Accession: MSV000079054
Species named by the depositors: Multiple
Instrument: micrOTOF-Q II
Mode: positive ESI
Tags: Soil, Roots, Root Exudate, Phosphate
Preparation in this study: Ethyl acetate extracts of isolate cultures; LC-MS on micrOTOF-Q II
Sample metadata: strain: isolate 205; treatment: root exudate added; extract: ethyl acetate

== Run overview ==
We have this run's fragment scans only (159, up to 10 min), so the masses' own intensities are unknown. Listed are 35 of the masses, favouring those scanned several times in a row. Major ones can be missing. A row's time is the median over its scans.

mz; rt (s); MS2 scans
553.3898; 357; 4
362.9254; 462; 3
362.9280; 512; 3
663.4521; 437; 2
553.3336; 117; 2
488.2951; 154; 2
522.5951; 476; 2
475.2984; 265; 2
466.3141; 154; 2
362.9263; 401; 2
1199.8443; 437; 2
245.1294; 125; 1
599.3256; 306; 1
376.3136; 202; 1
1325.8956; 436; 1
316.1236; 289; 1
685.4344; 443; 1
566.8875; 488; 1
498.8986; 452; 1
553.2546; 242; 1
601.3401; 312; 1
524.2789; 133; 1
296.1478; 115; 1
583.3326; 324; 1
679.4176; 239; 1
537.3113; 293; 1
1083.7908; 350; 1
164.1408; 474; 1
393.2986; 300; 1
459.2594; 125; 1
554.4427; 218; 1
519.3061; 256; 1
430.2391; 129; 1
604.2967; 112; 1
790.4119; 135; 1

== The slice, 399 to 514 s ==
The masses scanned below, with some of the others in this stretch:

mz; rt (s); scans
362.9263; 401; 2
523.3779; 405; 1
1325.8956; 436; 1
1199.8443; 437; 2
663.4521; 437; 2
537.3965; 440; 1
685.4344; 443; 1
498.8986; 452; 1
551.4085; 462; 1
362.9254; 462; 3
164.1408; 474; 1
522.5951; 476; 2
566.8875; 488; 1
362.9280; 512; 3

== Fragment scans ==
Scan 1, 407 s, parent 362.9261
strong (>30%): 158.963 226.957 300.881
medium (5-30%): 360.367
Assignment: Likely salt cluster ion. A better scan would help confirm this.

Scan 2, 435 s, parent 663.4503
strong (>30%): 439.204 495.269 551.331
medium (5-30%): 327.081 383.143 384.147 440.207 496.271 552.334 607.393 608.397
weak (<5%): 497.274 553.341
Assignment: Likely Tris(2,4-di-tert-butylphenyl)phosphate, CC(C)(C)c1ccc(OP(=O)(Oc2ccc(C(C)(C)C)cc2C(C)(C)C)Oc2ccc(C(C)(C)C)cc2C(C)(C)C)c(C(C)(C)C)c1 (C42H63O4P, [M+H]+). Likely class: Organic phosphoric acids and derivatives.
Peaks: m/z 383.143 C22H24O4P+; m/z 439.204 C26H32O4P+; m/z 495.269 C30H40O4P+; m/z 551.331 C34H48O4P+; m/z 607.393 C38H56O4P+
Ranked candidates for C42H63O4P [M+H]+: Tris(2,4-di-tert-butylphenyl)phosphate, CC(C)(C)c1ccc(OP(=O)(Oc2ccc(C(C)(C)C)cc2C(C)(C)C)Oc2ccc(C(C)(C)C)cc2C(C)(C)C)c(C(C)(C)C)c1 0.84; other 0.16

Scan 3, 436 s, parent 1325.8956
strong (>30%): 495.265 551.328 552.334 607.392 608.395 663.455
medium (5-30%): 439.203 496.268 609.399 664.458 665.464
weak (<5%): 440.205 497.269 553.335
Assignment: Elutes with scan 2, and together they fit one molecule, C42H63O4P, as [M+H]+ there and [2M+H]+ here. That would make the ion C84H127O8P2+.

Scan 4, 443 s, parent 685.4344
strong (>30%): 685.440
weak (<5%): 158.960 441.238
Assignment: Likely Tris(2,4-di-tert-butylphenyl)phosphate, CC(C)(C)c1ccc(OP(=O)(Oc2ccc(C(C)(C)C)cc2C(C)(C)C)Oc2ccc(C(C)(C)C)cc2C(C)(C)C)c(C(C)(C)C)c1 (C42H63O4P, [M+Na]+). This ion alone may not settle the call.

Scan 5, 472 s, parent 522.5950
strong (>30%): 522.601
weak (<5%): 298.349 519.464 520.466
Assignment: Ion formula probably C36H76N+.

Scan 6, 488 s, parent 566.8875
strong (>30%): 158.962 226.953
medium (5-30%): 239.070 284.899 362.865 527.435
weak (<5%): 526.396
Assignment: Likely salt cluster ion.

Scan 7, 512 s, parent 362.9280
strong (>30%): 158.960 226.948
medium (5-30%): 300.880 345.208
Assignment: Likely salt cluster ion. A better scan would help confirm this.

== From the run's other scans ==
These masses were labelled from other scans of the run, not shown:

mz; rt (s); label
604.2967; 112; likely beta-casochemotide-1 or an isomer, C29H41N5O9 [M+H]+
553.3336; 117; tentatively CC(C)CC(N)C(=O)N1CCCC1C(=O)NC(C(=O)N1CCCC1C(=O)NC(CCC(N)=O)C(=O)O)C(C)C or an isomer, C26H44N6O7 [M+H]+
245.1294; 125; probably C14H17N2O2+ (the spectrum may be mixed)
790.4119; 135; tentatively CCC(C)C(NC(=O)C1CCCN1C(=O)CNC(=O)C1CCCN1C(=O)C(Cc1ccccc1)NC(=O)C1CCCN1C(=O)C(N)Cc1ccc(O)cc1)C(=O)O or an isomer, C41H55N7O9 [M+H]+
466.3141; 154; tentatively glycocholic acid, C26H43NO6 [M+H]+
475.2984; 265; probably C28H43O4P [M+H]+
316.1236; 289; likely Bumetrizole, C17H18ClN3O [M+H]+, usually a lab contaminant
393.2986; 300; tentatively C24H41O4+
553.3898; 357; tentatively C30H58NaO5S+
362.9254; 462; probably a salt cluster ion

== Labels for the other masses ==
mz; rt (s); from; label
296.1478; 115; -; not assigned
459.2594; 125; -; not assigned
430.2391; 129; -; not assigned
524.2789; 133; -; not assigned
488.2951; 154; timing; probably [M+Na]+ of the molecule that gives 466.3141 (tentatively glycocholic acid)
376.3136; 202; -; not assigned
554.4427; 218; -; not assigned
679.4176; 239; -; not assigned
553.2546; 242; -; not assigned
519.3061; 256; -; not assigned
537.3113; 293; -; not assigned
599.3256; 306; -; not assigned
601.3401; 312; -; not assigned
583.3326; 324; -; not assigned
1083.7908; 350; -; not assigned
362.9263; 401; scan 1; probably a salt cluster ion
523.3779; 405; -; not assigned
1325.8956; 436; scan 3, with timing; probably [2M+H]+ of the molecule that gives 663.4521 (likely Tris(2,4-di-tert-butylphenyl)phosphate), usually a lab contaminant
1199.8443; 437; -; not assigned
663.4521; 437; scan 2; likely Tris(2,4-di-tert-butylphenyl)phosphate, C42H63O4P [M+H]+, usually a lab contaminant
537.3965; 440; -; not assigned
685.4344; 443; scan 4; likely Tris(2,4-di-tert-butylphenyl)phosphate, C42H63O4P [M+Na]+, usually a lab contaminant
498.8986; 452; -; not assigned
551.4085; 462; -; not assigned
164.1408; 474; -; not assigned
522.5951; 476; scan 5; tentatively C36H76N+
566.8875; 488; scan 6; probably a salt cluster ion
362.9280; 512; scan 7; probably a salt cluster ion

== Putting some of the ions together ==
- At 154 s, 2 masses probably come from one molecule, tentatively glycocholic acid (C26H43NO6): 466.3141 [M+H]+ and 488.2951 [M+Na]+.
- At 437 s, 2 masses probably come from one molecule, likely Tris(2,4-di-tert-butylphenyl)phosphate (C42H63O4P), usually a lab contaminant: 663.4521 [M+H]+ and 1325.8956 [2M+H]+.